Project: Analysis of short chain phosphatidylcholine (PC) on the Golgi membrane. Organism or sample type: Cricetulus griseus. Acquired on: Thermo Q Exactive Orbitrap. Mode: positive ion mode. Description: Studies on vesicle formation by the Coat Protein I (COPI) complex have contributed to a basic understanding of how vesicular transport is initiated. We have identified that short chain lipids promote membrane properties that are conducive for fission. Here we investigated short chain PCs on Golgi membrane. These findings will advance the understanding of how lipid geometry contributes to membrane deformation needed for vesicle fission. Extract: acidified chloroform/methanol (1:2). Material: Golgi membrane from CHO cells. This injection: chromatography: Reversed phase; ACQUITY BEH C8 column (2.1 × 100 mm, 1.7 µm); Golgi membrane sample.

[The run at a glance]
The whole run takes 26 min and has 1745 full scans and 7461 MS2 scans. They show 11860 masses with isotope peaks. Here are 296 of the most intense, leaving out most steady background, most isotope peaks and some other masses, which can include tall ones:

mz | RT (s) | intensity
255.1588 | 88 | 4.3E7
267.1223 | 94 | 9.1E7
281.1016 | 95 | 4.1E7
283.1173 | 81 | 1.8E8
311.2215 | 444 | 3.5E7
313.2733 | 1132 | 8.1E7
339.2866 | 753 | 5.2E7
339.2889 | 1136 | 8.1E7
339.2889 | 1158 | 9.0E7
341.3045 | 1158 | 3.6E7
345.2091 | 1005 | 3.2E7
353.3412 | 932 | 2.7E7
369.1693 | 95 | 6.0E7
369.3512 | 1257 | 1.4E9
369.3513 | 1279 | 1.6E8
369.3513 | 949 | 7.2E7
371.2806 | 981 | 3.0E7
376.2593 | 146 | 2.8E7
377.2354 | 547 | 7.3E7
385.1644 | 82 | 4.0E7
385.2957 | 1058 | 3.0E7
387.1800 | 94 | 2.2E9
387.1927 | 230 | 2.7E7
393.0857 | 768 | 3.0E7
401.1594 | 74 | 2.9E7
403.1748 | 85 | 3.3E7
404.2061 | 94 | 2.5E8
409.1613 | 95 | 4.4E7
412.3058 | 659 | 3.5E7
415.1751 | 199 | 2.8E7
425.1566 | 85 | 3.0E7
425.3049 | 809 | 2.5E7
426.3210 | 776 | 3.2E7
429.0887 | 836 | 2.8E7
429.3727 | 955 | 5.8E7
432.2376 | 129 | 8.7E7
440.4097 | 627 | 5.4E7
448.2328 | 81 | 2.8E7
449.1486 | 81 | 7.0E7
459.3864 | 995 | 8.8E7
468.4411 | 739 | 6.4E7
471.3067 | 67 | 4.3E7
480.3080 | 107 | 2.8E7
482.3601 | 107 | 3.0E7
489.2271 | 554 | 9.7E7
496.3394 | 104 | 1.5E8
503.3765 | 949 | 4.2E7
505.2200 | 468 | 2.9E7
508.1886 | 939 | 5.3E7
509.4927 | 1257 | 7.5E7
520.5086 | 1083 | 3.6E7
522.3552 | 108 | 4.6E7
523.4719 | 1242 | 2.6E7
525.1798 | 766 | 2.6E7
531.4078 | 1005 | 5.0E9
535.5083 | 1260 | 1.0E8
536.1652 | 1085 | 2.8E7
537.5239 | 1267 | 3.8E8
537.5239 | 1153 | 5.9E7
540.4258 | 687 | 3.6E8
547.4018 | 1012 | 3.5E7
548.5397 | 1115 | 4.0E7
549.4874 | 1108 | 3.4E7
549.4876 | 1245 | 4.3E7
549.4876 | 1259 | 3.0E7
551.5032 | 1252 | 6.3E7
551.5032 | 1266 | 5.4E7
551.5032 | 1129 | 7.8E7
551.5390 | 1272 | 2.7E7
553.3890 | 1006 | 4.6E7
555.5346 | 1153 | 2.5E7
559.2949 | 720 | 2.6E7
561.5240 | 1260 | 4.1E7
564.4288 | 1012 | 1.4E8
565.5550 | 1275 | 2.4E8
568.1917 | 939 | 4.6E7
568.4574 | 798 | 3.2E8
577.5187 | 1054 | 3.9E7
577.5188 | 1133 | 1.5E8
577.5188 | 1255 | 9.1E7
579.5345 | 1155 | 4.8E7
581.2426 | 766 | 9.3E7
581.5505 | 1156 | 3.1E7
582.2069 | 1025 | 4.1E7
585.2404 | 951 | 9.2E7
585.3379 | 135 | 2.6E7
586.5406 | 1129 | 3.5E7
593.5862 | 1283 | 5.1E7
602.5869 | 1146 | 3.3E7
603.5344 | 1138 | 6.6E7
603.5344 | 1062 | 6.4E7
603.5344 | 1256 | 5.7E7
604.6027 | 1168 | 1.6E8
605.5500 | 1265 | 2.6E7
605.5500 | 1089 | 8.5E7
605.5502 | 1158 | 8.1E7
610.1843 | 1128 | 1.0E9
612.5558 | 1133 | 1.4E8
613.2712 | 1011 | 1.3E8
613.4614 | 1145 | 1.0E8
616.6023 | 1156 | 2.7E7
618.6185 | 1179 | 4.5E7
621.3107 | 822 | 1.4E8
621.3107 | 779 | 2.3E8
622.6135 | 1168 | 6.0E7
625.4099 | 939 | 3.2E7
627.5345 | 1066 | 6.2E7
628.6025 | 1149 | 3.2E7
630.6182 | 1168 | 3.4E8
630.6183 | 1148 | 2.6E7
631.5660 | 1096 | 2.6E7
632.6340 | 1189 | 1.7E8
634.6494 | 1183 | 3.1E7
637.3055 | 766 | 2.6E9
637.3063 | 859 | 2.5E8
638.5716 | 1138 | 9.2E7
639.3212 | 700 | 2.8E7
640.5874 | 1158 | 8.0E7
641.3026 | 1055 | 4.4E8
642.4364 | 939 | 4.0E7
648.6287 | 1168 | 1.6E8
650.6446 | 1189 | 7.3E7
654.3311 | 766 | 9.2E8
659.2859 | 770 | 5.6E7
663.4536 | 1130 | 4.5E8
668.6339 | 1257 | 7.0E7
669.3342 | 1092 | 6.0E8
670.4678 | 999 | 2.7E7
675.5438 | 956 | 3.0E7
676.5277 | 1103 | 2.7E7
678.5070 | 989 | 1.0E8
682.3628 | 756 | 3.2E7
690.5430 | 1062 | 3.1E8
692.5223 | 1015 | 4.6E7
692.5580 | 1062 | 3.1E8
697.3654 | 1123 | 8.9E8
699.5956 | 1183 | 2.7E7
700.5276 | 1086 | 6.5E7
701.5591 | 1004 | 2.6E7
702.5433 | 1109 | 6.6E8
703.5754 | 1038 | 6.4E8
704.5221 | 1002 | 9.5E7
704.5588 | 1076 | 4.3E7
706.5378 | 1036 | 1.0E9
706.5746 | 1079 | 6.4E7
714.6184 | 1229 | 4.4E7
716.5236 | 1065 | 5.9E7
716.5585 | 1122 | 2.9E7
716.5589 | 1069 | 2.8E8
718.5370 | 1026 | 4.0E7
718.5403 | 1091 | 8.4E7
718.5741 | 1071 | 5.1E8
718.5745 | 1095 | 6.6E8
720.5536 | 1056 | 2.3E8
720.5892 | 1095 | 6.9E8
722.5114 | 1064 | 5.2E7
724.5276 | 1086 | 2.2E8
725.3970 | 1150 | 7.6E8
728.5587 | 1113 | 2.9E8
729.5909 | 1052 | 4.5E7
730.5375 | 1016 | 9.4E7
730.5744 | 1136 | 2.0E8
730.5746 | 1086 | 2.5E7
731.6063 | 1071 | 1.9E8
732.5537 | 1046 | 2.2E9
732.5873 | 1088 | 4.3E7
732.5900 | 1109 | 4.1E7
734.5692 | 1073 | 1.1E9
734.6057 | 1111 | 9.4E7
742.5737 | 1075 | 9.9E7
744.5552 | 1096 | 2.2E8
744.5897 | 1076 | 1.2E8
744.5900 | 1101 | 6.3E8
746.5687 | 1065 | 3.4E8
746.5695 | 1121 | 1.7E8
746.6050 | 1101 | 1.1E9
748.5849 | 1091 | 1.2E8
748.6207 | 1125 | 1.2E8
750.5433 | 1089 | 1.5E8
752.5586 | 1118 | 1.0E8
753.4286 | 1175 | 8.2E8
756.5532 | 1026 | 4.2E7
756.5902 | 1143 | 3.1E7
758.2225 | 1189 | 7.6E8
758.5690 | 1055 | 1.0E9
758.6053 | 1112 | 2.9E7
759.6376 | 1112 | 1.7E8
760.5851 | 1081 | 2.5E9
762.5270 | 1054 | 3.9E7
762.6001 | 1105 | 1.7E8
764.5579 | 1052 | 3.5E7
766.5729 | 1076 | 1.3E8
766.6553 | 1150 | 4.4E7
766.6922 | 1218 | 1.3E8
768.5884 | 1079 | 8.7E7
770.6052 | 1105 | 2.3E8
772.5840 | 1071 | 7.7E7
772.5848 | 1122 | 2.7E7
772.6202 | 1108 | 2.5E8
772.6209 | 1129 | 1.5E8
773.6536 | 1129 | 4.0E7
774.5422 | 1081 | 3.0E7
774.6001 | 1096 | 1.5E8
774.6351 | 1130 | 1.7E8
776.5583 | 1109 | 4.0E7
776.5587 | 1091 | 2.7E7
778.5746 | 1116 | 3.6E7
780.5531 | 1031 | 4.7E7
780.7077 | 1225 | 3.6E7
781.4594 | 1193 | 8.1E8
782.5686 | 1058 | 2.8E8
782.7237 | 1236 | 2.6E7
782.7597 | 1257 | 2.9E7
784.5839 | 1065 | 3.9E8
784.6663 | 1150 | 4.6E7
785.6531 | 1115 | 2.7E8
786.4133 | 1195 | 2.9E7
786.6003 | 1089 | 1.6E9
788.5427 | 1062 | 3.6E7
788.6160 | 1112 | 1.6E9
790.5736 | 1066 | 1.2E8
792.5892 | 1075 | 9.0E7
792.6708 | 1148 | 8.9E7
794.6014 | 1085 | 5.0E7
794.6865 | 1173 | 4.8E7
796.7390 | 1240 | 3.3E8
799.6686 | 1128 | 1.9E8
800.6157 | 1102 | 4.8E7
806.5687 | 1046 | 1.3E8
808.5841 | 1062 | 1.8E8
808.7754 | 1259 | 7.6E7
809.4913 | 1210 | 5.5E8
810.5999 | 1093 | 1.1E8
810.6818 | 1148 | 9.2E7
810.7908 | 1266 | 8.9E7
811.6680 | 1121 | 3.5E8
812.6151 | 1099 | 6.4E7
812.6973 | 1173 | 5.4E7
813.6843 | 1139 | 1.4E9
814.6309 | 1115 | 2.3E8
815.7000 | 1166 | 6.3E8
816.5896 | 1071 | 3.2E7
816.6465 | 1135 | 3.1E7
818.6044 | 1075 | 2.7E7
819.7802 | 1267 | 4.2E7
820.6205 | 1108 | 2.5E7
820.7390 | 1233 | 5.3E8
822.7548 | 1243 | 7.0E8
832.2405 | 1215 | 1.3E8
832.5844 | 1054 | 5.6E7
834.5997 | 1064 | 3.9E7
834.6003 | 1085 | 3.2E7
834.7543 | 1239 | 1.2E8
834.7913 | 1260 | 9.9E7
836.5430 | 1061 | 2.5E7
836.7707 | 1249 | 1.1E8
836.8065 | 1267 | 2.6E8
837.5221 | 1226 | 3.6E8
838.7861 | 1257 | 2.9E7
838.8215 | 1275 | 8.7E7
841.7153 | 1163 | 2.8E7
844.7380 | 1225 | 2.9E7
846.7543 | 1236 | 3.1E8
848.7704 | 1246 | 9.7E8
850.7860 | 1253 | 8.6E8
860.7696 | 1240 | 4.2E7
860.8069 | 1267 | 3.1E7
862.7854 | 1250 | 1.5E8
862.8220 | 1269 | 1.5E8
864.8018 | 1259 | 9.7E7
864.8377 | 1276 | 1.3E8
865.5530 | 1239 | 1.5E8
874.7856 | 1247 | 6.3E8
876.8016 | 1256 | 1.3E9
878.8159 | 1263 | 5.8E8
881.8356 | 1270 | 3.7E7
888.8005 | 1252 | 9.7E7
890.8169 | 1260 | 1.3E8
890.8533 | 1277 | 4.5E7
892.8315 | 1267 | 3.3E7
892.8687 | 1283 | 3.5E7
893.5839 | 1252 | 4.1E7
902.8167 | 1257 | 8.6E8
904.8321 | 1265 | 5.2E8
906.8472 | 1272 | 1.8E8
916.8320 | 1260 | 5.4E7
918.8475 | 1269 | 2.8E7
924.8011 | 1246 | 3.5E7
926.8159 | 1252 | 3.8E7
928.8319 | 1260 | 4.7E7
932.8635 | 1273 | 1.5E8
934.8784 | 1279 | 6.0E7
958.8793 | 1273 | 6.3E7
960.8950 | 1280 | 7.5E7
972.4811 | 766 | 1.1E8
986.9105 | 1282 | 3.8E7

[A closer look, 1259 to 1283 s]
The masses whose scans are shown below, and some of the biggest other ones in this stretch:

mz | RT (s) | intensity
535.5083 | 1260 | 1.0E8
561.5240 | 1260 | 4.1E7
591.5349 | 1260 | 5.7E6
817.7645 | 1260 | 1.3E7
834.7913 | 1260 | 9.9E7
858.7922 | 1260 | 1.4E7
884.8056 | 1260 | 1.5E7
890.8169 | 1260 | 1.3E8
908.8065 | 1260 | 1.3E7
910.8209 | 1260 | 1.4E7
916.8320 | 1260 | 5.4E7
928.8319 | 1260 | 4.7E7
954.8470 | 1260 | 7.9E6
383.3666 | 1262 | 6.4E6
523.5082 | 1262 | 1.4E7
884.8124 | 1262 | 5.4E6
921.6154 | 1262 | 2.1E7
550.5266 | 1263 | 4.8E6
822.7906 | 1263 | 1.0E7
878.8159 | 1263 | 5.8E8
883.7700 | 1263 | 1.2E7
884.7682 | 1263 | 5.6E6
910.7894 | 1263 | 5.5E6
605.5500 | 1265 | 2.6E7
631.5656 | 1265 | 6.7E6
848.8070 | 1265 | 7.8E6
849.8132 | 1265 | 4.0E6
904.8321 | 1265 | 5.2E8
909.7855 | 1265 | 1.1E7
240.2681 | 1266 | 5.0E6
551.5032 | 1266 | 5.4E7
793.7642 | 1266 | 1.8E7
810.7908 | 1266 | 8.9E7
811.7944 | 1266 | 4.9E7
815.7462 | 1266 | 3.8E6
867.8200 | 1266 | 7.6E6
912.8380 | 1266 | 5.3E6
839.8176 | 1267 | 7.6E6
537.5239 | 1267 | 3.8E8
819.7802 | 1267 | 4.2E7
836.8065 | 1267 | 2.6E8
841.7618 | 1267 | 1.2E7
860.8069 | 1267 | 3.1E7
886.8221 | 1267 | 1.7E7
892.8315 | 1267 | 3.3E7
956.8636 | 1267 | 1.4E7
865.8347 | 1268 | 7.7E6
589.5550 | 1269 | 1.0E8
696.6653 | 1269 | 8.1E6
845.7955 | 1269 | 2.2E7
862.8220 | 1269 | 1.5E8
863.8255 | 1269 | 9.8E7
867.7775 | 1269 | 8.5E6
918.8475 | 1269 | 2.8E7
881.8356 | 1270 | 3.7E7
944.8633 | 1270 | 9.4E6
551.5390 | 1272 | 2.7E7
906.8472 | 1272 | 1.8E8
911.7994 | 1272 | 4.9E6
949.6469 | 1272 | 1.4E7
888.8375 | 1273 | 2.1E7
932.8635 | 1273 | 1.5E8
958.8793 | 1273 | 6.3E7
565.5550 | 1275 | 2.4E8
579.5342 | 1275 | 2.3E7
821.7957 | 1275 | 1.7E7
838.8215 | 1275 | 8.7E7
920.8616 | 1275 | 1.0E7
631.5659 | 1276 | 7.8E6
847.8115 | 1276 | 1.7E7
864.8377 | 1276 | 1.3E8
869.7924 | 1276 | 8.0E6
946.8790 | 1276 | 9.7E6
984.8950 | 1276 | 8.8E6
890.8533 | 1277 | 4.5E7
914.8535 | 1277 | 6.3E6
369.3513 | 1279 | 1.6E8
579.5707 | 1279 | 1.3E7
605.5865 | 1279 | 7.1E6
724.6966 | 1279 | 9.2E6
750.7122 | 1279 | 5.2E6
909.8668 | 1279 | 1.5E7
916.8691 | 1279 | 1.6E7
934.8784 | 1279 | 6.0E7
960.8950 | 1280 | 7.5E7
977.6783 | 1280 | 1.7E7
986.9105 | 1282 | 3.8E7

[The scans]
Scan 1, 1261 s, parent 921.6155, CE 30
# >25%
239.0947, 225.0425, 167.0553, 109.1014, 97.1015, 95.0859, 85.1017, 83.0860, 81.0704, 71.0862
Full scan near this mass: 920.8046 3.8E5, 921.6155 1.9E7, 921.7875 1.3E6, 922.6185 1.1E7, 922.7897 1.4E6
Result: Fragments with one fitting formula: 109.1014 C8H13+, 97.1015 C7H13+, 95.0859 C7H11+, 85.1017 C6H13+, 83.0860 C6H11+, 81.0704 C6H9+, 71.0862 C5H11+.

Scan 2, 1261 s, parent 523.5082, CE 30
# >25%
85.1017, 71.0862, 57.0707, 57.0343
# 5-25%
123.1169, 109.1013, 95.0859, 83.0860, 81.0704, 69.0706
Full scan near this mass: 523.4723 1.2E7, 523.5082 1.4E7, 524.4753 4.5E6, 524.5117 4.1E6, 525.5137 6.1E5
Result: Best ion formula, uncertain: C34H67O3+.
Peak assignments: 57.0343 C3H5O+; 57.0707 C4H9+; 69.0706 C5H9+; 71.0862 C5H11+; 81.0704 C6H9+; 83.0860 C6H11+; 85.1017 C6H13+; 95.0859 C7H11+; 109.1013 C8H13+

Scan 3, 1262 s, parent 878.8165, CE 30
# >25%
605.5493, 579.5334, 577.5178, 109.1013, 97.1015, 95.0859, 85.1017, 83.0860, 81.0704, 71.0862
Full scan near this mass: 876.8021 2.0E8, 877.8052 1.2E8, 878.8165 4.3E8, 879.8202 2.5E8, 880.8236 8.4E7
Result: [M+NH4]+ of TG 52:1, C55H104O6 (rule-based lipid annotation).
Peak assignments: 71.0862 C5H11+; 81.0704 C6H9+; 83.0860 C6H11+; 85.1017 C6H13+; 95.0859 C7H11+; 97.1015 C7H13+; 109.1013 C8H13+; 605.5493 C39H73O4+

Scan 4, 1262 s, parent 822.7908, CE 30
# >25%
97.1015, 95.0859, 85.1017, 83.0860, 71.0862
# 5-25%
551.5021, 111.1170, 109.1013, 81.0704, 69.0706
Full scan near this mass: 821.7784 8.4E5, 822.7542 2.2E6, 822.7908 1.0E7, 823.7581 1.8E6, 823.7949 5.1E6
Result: Best ion formula, uncertain: C52H104NO5+.
Peak assignments: 69.0706 C5H9+; 71.0862 C5H11+; 81.0704 C6H9+; 83.0860 C6H11+; 85.1017 C6H13+; 95.0859 C7H11+; 97.1015 C7H13+; 109.1013 C8H13+; 111.1170 C8H15+

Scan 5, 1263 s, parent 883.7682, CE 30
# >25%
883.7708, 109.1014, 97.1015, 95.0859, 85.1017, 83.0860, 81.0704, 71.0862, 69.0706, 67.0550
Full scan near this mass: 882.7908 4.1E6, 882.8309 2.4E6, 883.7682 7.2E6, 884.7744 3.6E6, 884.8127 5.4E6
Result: Comes out with scan 3, and together they fit one molecule, C55H104O6, as [M+NH4]+ there and [M+Na]+ here. So this ion is probably C55H104NaO6+.
Peak assignments: 67.0550 C5H7+; 69.0706 C5H9+; 71.0862 C5H11+; 81.0704 C6H9+; 83.0860 C6H11+; 85.1017 C6H13+; 95.0859 C7H11+; 97.1015 C7H13+; 109.1014 C8H13+; 883.7708 C55H104NaO6+ (precursor)

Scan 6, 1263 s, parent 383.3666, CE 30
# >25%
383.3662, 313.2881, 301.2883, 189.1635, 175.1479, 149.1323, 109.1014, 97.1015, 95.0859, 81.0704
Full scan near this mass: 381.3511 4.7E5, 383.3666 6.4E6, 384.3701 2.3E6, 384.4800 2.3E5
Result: Ion formula C28H47+; adduct and structure open.
Peak assignments: 81.0704 C6H9+; 95.0859 C7H11+; 97.1015 C7H13+; 109.1014 C8H13+; 149.1323 C11H17+; 175.1479 C13H19+; 189.1635 C14H21+; 383.3662 C28H47+ (precursor)

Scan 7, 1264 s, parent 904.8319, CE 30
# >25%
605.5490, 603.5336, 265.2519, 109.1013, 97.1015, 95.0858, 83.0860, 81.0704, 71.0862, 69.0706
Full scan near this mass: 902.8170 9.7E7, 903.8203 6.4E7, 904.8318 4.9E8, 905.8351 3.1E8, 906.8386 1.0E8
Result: [M+NH4]+ of TG 54:2, C57H106O6 (rule-based lipid annotation).
Peak assignments: 69.0706 C5H9+; 71.0862 C5H11+; 81.0704 C6H9+; 83.0860 C6H11+; 95.0858 C7H11+; 97.1015 C7H13+; 109.1013 C8H13+; 603.5336 C39H71O4+

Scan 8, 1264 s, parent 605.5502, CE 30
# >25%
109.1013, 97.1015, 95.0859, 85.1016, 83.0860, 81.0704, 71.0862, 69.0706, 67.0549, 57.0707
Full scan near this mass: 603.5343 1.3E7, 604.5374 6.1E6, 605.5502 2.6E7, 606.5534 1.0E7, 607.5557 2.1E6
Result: Appears at about the same time as scan 3, whose fragments include this mass, so it may be a piece broken off in the ion source. From this scan alone: C39H73O4+; most likely C39H74O5 as [M+H-H2O]+. No structure assigned. Class: Glycerolipids.
Peak assignments: 57.0707 C4H9+; 67.0549 C5H7+; 69.0706 C5H9+; 71.0862 C5H11+; 81.0704 C6H9+; 83.0860 C6H11+; 85.1016 C6H13+; 95.0859 C7H11+; 97.1015 C7H13+; 109.1013 C8H13+

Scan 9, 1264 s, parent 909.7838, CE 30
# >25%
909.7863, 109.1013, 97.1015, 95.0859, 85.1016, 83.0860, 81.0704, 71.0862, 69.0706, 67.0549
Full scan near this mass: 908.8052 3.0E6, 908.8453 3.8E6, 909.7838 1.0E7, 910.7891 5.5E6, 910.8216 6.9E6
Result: Elutes with scan 7, and the two masses fit one molecule, C57H106O6, as [M+NH4]+ there and [M+Na]+ here. So this ion is probably C57H106NaO6+.
Peak assignments: 67.0549 C5H7+; 69.0706 C5H9+; 71.0862 C5H11+; 81.0704 C6H9+; 83.0860 C6H11+; 85.1016 C6H13+; 95.0859 C7H11+; 97.1015 C7H13+; 109.1013 C8H13+; 909.7863 C57H106NaO6+ (precursor)

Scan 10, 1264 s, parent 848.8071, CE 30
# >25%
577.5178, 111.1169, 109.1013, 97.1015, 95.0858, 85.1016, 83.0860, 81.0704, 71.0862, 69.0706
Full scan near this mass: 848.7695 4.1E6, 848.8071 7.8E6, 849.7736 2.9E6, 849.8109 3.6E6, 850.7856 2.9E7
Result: Fragments with one fitting formula: 111.1169 C8H15+, 109.1013 C8H13+, 97.1015 C7H13+, 95.0858 C7H11+, 85.1016 C6H13+, 83.0860 C6H11+, 81.0704 C6H9+, 71.0862 C5H11+, 69.0706 C5H9+.

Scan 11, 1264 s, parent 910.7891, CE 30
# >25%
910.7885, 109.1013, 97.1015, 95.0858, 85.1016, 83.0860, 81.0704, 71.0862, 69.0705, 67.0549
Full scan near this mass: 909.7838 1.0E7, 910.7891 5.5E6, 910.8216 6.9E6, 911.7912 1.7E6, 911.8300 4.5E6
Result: Best ion formula, uncertain: C57H106NaO6+. The spectrum may be mixed.

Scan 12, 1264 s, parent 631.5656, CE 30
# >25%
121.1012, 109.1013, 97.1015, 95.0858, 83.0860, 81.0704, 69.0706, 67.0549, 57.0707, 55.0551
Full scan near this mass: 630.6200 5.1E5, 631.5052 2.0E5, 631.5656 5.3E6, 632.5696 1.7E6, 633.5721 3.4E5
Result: Ion formula C41H75O4+; adduct and structure open.
Peak assignments: 55.0551 C4H7+; 57.0707 C4H9+; 67.0549 C5H7+; 69.0706 C5H9+; 81.0704 C6H9+; 83.0860 C6H11+; 95.0858 C7H11+; 97.1015 C7H13+; 109.1013 C8H13+; 121.1012 C9H13+

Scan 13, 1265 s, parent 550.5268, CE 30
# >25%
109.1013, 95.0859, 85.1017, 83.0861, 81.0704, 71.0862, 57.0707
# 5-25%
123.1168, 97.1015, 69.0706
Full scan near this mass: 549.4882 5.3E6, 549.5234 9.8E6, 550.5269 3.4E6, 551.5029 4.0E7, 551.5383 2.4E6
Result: Fragments with one fitting formula: 109.1013 C8H13+, 97.1015 C7H13+, 95.0859 C7H11+, 85.1017 C6H13+, 83.0861 C6H11+, 81.0704 C6H9+, 71.0862 C5H11+, 69.0706 C5H9+.

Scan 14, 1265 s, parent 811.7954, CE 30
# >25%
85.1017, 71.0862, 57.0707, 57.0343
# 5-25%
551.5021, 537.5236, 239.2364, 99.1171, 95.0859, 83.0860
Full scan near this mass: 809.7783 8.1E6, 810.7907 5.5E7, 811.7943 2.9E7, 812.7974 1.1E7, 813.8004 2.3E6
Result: Fragments with one fitting formula: 99.1171 C7H15+, 95.0859 C7H11+, 85.1017 C6H13+, 83.0860 C6H11+, 71.0862 C5H11+.

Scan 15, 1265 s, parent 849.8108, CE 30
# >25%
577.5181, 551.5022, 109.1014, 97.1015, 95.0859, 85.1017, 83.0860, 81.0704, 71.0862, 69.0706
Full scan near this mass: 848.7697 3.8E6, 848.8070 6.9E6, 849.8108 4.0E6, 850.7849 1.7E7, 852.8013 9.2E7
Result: Fragments with one fitting formula: 109.1014 C8H13+, 97.1015 C7H13+, 95.0859 C7H11+, 85.1017 C6H13+, 83.0860 C6H11+, 81.0704 C6H9+, 71.0862 C5H11+, 69.0706 C5H9+.

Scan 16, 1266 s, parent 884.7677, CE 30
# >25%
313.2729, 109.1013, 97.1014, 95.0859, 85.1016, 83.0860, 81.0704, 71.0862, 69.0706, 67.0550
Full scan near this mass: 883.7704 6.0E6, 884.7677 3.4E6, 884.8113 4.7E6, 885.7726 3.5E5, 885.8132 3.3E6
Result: C56H102NO6+; most likely C56H98O6 as [M+NH4]+. No structure assigned. The spectrum may be mixed.
Peak assignments: 67.0550 C5H7+; 69.0706 C5H9+; 71.0862 C5H11+; 81.0704 C6H9+; 83.0860 C6H11+; 85.1016 C6H13+; 95.0859 C7H11+; 97.1014 C7H13+; 109.1013 C8H13+

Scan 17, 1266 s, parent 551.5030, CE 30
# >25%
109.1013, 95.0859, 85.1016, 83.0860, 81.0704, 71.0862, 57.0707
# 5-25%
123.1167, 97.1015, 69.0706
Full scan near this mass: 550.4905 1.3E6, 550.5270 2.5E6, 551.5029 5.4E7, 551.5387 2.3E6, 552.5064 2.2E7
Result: Ion formula C35H67O4+; adduct and structure open. Class: Glycerolipids.
Peak assignments: 57.0707 C4H9+; 69.0706 C5H9+; 71.0862 C5H11+; 81.0704 C6H9+; 83.0860 C6H11+; 85.1016 C6H13+; 95.0859 C7H11+; 97.1015 C7H13+; 109.1013 C8H13+

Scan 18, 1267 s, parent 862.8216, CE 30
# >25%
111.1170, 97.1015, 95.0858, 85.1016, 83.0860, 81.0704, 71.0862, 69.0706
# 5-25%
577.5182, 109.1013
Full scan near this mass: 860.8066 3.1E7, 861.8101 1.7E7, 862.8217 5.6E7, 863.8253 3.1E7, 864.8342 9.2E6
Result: Best ion formula, uncertain: C55H108NO5+.
Peak assignments: 69.0706 C5H9+; 71.0862 C5H11+; 81.0704 C6H9+; 83.0860 C6H11+; 85.1016 C6H13+; 95.0858 C7H11+; 97.1015 C7H13+; 109.1013 C8H13+; 111.1170 C8H15+; 577.5182 C37H69O4+

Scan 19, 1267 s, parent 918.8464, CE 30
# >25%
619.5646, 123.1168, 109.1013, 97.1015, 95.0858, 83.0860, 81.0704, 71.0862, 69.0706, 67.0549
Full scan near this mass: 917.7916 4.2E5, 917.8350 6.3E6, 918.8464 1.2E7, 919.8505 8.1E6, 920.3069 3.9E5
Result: [M+NH4]+ of TG 55:2, C58H108O6 (rule-based lipid annotation).
Peak assignments: 67.0549 C5H7+; 69.0706 C5H9+; 71.0862 C5H11+; 81.0704 C6H9+; 83.0860 C6H11+; 95.0858 C7H11+; 97.1015 C7H13+; 109.1013 C8H13+

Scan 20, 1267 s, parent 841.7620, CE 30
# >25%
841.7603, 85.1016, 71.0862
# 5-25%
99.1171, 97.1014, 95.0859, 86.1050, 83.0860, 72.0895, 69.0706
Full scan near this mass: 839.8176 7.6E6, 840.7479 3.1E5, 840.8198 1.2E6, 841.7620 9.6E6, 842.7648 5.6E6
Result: Best ion formula, uncertain: C53H102NaO5+.
Peak assignments: 69.0706 C5H9+; 71.0862 C5H11+; 83.0860 C6H11+; 85.1016 C6H13+; 95.0859 C7H11+; 97.1014 C7H13+; 99.1171 C7H15+; 841.7603 C53H102NaO5+ (precursor)

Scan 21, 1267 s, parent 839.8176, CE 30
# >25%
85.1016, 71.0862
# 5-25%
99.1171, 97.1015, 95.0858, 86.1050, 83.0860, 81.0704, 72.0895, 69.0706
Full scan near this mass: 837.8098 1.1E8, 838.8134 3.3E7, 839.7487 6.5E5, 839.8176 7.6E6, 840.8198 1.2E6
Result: Best ion formula, uncertain: C52H107N2O5+. Another ion of the same compound would help confirm this.
Peak assignments: 69.0706 C5H9+; 71.0862 C5H11+; 81.0704 C6H9+; 83.0860 C6H11+; 85.1016 C6H13+; 95.0858 C7H11+; 97.1015 C7H13+; 99.1171 C7H15+

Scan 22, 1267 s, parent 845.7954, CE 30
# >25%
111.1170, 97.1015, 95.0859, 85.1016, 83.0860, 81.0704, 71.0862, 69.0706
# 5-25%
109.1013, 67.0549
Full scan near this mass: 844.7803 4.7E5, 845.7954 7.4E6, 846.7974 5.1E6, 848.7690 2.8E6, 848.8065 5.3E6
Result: Comes out with scan 18, and together they fit one molecule, C55H104O5, as [M+NH4]+ there and [M+H]+ here. That would make the ion C55H105O5+.
Peak assignments: 67.0549 C5H7+; 69.0706 C5H9+; 71.0862 C5H11+; 81.0704 C6H9+; 83.0860 C6H11+; 85.1016 C6H13+; 95.0859 C7H11+; 97.1015 C7H13+; 109.1013 C8H13+; 111.1170 C8H15+

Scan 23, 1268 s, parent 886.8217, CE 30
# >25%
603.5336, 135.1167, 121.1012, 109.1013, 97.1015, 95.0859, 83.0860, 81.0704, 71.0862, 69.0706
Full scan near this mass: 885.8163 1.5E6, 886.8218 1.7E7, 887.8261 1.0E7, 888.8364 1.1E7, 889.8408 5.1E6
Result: Best ion formula, uncertain: C57H108NO5+.
Peak assignments: 69.0706 C5H9+; 71.0862 C5H11+; 81.0704 C6H9+; 83.0860 C6H11+; 95.0859 C7H11+; 97.1015 C7H13+; 109.1013 C8H13+; 121.1012 C9H13+; 135.1167 C10H15+; 603.5336 C39H71O4+

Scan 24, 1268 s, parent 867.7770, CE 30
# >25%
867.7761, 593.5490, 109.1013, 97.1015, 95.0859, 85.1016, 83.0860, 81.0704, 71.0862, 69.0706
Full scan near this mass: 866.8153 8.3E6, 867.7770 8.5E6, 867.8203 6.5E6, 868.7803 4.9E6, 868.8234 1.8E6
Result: Comes out with scan 18, and the two masses fit one molecule, C55H104O5, as [M+NH4]+ there and [M+Na]+ here. That would make the ion C55H104NaO5+.
Peak assignments: 69.0706 C5H9+; 71.0862 C5H11+; 81.0704 C6H9+; 83.0860 C6H11+; 85.1016 C6H13+; 95.0859 C7H11+; 97.1015 C7H13+; 109.1013 C8H13+; 593.5490 C36H74NaO4+; 867.7761 C55H104NaO5+ (precursor)

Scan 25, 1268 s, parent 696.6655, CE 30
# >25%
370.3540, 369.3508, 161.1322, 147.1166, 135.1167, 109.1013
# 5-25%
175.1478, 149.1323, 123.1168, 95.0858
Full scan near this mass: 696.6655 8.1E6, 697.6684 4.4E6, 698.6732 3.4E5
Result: CE 20:1, C47H82O2, [M+NH4]+; cholesteryl ester by its class-specific fragments.
Peak assignments: 95.0858 C7H11+; 109.1013 C8H13+; 135.1167 C10H15+; 147.1166 C11H15+; 149.1323 C11H17+; 161.1322 C12H17+; 175.1478 C13H19+

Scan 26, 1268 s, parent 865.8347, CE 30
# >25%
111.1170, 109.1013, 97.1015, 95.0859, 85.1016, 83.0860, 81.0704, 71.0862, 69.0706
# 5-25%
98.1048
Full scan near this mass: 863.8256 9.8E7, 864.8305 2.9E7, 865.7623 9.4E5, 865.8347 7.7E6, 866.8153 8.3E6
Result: Fragments with one fitting formula: 111.1170 C8H15+, 109.1013 C8H13+, 97.1015 C7H13+, 95.0859 C7H11+, 85.1016 C6H13+, 83.0860 C6H11+, 81.0704 C6H9+, 71.0862 C5H11+, 69.0706 C5H9+.

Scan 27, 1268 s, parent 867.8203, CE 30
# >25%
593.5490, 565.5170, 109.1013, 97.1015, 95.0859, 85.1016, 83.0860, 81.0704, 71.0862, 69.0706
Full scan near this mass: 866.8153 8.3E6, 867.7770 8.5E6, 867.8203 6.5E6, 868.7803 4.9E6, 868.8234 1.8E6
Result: Fragments with one fitting formula: 109.1013 C8H13+, 97.1015 C7H13+, 95.0859 C7H11+, 85.1016 C6H13+, 83.0860 C6H11+, 81.0704 C6H9+, 71.0862 C5H11+, 69.0706 C5H9+. The spectrum may be mixed.

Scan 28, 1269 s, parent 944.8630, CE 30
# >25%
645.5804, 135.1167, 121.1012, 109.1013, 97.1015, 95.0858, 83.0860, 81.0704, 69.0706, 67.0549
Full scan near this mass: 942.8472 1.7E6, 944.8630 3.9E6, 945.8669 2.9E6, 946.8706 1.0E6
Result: triacylglycerol; TG 57:3; C60H110O6; [M+NH4]+. Sum composition; the individual chains are not resolved.
Peak assignments: 67.0549 C5H7+; 69.0706 C5H9+; 81.0704 C6H9+; 83.0860 C6H11+; 95.0858 C7H11+; 97.1015 C7H13+; 109.1013 C8H13+; 121.1012 C9H13+; 135.1167 C10H15+; 645.5804 C42H77O4+

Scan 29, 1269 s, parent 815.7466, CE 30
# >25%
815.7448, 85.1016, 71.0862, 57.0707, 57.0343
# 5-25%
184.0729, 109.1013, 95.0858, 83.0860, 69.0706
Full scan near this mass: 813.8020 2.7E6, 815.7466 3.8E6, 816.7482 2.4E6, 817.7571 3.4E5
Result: Best ion formula, uncertain: C51H100NaO5+.
Peak assignments: 57.0343 C3H5O+; 57.0707 C4H9+; 69.0706 C5H9+; 71.0862 C5H11+; 83.0860 C6H11+; 85.1016 C6H13+; 95.0858 C7H11+; 109.1013 C8H13+; 815.7448 C51H100NaO5+ (precursor)

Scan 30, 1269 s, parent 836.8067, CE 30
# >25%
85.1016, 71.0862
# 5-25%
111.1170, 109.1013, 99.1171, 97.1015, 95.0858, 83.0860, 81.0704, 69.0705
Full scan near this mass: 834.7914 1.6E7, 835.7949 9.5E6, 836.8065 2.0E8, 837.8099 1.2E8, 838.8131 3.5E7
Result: Elutes with scan 20, and the two masses fit one molecule, C53H102O5, as [M+Na]+ there and [M+NH4]+ here. That would make the ion C53H106NO5+.
Peak assignments: 69.0705 C5H9+; 71.0862 C5H11+; 81.0704 C6H9+; 83.0860 C6H11+; 85.1016 C6H13+; 95.0858 C7H11+; 97.1015 C7H13+; 99.1171 C7H15+; 109.1013 C8H13+; 111.1170 C8H15+

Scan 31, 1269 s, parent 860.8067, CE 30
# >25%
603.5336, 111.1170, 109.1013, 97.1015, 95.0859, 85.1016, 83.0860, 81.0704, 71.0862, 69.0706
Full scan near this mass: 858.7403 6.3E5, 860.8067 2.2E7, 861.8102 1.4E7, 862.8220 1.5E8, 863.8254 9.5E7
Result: C55H106NO5+; most likely C55H102O5 as [M+NH4]+. No structure assigned.
Peak assignments: 69.0706 C5H9+; 71.0862 C5H11+; 81.0704 C6H9+; 83.0860 C6H11+; 85.1016 C6H13+; 95.0859 C7H11+; 97.1015 C7H13+; 109.1013 C8H13+; 111.1170 C8H15+; 603.5336 C39H71O4+

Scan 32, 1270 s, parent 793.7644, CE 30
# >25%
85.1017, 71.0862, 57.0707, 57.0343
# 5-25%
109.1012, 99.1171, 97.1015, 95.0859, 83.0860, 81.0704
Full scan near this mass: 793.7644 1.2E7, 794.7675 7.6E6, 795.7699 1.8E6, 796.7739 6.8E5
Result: Comes out with scan 29, and together they fit one molecule, C51H100O5, as [M+Na]+ there and [M+H]+ here. The ion is then C51H101O5+.
Peak assignments: 57.0343 C3H5O+; 57.0707 C4H9+; 71.0862 C5H11+; 81.0704 C6H9+; 83.0860 C6H11+; 85.1017 C6H13+; 95.0859 C7H11+; 97.1015 C7H13+; 99.1171 C7H15+; 109.1012 C8H13+

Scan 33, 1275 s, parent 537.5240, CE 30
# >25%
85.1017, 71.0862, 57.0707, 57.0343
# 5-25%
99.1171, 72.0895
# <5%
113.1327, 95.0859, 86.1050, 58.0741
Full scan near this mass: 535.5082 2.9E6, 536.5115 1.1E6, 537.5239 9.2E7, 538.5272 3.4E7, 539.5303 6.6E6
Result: Best ion formula, uncertain: C35H69O3+.
Peak assignments: 57.0343 C3H5O+; 57.0707 C4H9+; 71.0862 C5H11+; 85.1017 C6H13+; 95.0859 C7H11+; 99.1171 C7H15+

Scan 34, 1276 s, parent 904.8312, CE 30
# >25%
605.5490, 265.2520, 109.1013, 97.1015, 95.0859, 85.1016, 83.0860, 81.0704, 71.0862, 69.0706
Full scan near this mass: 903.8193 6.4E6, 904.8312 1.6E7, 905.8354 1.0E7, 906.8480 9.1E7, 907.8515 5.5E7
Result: Level 3: TG 54:2 | C57H106O6 | [M+NH4]+. Sum composition; the individual chains are not resolved.
Peak assignments: 69.0706 C5H9+; 71.0862 C5H11+; 81.0704 C6H9+; 83.0860 C6H11+; 85.1016 C6H13+; 95.0859 C7H11+; 97.1015 C7H13+; 109.1013 C8H13+

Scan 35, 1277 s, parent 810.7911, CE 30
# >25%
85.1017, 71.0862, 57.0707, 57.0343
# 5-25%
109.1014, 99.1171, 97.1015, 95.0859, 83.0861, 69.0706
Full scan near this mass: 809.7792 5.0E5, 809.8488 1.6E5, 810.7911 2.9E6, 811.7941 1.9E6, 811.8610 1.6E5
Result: Elutes with scan 32, and together they fit one molecule, C51H100O5, as [M+H]+ there and [M+NH4]+ here. So this ion is probably C51H104NO5+.
Peak assignments: 57.0343 C3H5O+; 57.0707 C4H9+; 69.0706 C5H9+; 71.0862 C5H11+; 83.0861 C6H11+; 85.1017 C6H13+; 95.0859 C7H11+; 97.1015 C7H13+; 99.1171 C7H15+; 109.1014 C8H13+

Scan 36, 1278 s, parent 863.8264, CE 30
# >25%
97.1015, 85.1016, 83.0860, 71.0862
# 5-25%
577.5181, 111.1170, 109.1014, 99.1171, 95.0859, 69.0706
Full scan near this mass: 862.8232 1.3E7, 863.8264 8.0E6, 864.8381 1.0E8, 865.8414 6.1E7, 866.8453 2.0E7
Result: Fragments with one fitting formula: 111.1170 C8H15+, 109.1014 C8H13+, 99.1171 C7H15+, 97.1015 C7H13+, 95.0859 C7H11+, 85.1016 C6H13+, 83.0860 C6H11+, 71.0862 C5H11+, 69.0706 C5H9+.

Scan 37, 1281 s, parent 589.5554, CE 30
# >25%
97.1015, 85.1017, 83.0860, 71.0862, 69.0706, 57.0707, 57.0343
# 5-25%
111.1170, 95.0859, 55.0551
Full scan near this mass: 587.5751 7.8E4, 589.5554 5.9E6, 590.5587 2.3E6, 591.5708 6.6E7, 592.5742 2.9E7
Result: Ion formula C39H73O3+; adduct and structure open.
Possible structures for C39H72O3 [M+H]+ (probability): 0.10 CCCCCCCCCCCCCCCCOCC(CO)OCCCCCCCCC1CCC2C(C1)C1C3CCC3C21; 0.90 not listed
Peak assignments: 55.0551 C4H7+; 57.0343 C3H5O+; 57.0707 C4H9+; 69.0706 C5H9+; 71.0862 C5H11+; 83.0860 C6H11+; 85.1017 C6H13+; 95.0859 C7H11+; 97.1015 C7H13+; 111.1170 C8H15+

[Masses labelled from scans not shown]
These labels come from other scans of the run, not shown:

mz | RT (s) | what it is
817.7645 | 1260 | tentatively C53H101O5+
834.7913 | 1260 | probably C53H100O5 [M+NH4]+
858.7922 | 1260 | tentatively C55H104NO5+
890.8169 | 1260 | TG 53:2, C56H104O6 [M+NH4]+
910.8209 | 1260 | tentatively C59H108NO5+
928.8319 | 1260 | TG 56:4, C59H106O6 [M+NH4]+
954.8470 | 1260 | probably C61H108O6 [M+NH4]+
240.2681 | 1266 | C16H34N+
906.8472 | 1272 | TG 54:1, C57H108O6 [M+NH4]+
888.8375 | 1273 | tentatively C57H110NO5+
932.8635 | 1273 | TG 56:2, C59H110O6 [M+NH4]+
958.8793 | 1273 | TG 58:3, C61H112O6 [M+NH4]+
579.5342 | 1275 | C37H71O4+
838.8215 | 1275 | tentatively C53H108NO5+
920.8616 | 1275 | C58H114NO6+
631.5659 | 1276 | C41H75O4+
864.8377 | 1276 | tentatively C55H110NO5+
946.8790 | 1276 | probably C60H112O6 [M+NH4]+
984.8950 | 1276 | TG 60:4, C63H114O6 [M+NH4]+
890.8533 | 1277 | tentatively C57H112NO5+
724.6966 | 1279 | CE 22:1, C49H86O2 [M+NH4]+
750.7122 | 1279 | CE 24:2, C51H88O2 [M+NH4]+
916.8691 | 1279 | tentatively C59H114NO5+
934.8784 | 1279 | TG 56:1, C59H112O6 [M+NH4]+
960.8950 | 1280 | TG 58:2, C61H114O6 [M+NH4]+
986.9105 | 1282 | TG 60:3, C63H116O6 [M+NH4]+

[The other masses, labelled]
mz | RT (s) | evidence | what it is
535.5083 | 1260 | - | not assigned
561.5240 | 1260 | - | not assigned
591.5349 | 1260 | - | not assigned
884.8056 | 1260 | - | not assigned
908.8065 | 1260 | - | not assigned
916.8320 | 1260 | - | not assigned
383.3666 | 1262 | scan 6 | C28H47+
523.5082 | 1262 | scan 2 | tentatively C34H67O3+
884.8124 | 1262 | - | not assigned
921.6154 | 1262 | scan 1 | not assigned
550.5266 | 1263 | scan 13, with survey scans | probably an isotope peak of 549.5231
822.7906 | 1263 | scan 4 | tentatively C52H104NO5+
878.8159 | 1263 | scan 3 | TG 52:1, C55H104O6 [M+NH4]+
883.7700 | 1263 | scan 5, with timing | probably [M+Na]+ of the molecule that gives 878.8159 (TG 52:1)
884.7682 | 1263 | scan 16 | probably C56H98O6 [M+NH4]+ (the spectrum may be mixed)
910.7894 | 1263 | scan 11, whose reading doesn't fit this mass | not assigned
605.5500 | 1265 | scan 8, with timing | C39H73O4+, probably an in-source fragment of the molecule that gives 878.8159 (TG 52:1)
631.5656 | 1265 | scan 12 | C41H75O4+
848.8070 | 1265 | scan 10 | not assigned
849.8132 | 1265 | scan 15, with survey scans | probably an isotope peak of 848.8070
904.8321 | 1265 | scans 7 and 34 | TG 54:2, C57H106O6 [M+NH4]+
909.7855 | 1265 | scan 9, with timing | probably [M+Na]+ of the molecule that gives 904.8321 (TG 54:2)
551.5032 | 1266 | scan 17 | C35H67O4+
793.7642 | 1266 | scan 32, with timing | probably [M+H]+ of the molecule that gives 810.7908 (C51H100O5)
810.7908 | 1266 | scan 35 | probably C51H100O5 [M+NH4]+
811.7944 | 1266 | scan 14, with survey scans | probably an isotope peak of 810.7908
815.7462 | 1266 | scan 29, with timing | probably [M+Na]+ of the molecule that gives 810.7908 (C51H100O5)
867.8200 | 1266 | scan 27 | not assigned
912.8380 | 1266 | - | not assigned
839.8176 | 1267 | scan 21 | tentatively C52H107N2O5+
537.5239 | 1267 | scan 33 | tentatively C35H69O3+
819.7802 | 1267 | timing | probably [M+H]+ of the molecule that gives 836.8065 (C53H102O5)
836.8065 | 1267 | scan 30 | probably C53H102O5 [M+NH4]+
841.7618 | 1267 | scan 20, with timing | probably [M+Na]+ of the molecule that gives 836.8065 (C53H102O5)
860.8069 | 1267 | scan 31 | probably C55H102O5 [M+NH4]+
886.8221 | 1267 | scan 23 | tentatively C57H108NO5+
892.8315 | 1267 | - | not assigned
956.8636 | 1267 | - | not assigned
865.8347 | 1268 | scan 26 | not assigned
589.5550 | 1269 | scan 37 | C39H73O3+
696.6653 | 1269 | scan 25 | CE 20:1, C47H82O2 [M+NH4]+
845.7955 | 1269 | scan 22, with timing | probably [M+H]+ of the molecule that gives 862.8220 (tentatively C55H104O5)
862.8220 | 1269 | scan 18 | tentatively C55H108NO5+, which with 845.7955 and 867.7775 fits [M+NH4]+ of C55H104O5
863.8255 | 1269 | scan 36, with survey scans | probably an isotope peak of 862.8220
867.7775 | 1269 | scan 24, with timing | probably [M+Na]+ of the molecule that gives 862.8220 (tentatively C55H104O5)
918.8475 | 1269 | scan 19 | TG 55:2, C58H108O6 [M+NH4]+
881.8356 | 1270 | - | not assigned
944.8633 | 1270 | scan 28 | TG 57:3, C60H110O6 [M+NH4]+
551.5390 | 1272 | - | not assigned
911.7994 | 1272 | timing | probably [M+Na]+ of the molecule that gives 906.8472 (TG 54:1)
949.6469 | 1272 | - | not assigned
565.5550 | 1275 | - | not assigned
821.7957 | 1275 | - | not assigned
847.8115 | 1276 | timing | probably [M+H]+ of the molecule that gives 864.8377 (tentatively C55H106O5)
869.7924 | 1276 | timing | probably [M+Na]+ of the molecule that gives 864.8377 (tentatively C55H106O5)
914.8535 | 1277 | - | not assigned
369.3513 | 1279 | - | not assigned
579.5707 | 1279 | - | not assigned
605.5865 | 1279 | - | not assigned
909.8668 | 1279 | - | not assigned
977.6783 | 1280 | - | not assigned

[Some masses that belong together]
- At 1263 s, 3 masses probably come from one molecule, TG 52:1 (C55H104O6): 878.8159 [M+NH4]+, 883.7700 [M+Na]+ and 605.5500 fragment.
- At 1265 s, 2 masses probably come from one molecule, TG 54:2 (C57H106O6): 904.8321 [M+NH4]+ and 909.7855 [M+Na]+.
- At 1266 s, 3 masses probably come from one molecule, C51H100O5: 810.7908 [M+NH4]+, 793.7642 [M+H]+ and 815.7462 [M+Na]+.
- At 1267 s, 3 masses probably come from one molecule, C53H102O5: 836.8065 [M+NH4]+, 819.7802 [M+H]+ and 841.7618 [M+Na]+.
- At 1269 s, 3 masses probably come from one molecule, C55H104O5: 862.8220 [M+NH4]+, 845.7955 [M+H]+ and 867.7775 [M+Na]+.
- At 1272 s, 2 masses probably come from one molecule, TG 54:1 (C57H108O6): 906.8472 [M+NH4]+ and 911.7994 [M+Na]+.
- At 1276 s, 3 masses probably come from one molecule, C55H106O5: 864.8377 [M+NH4]+, 847.8115 [M+H]+ and 869.7924 [M+Na]+.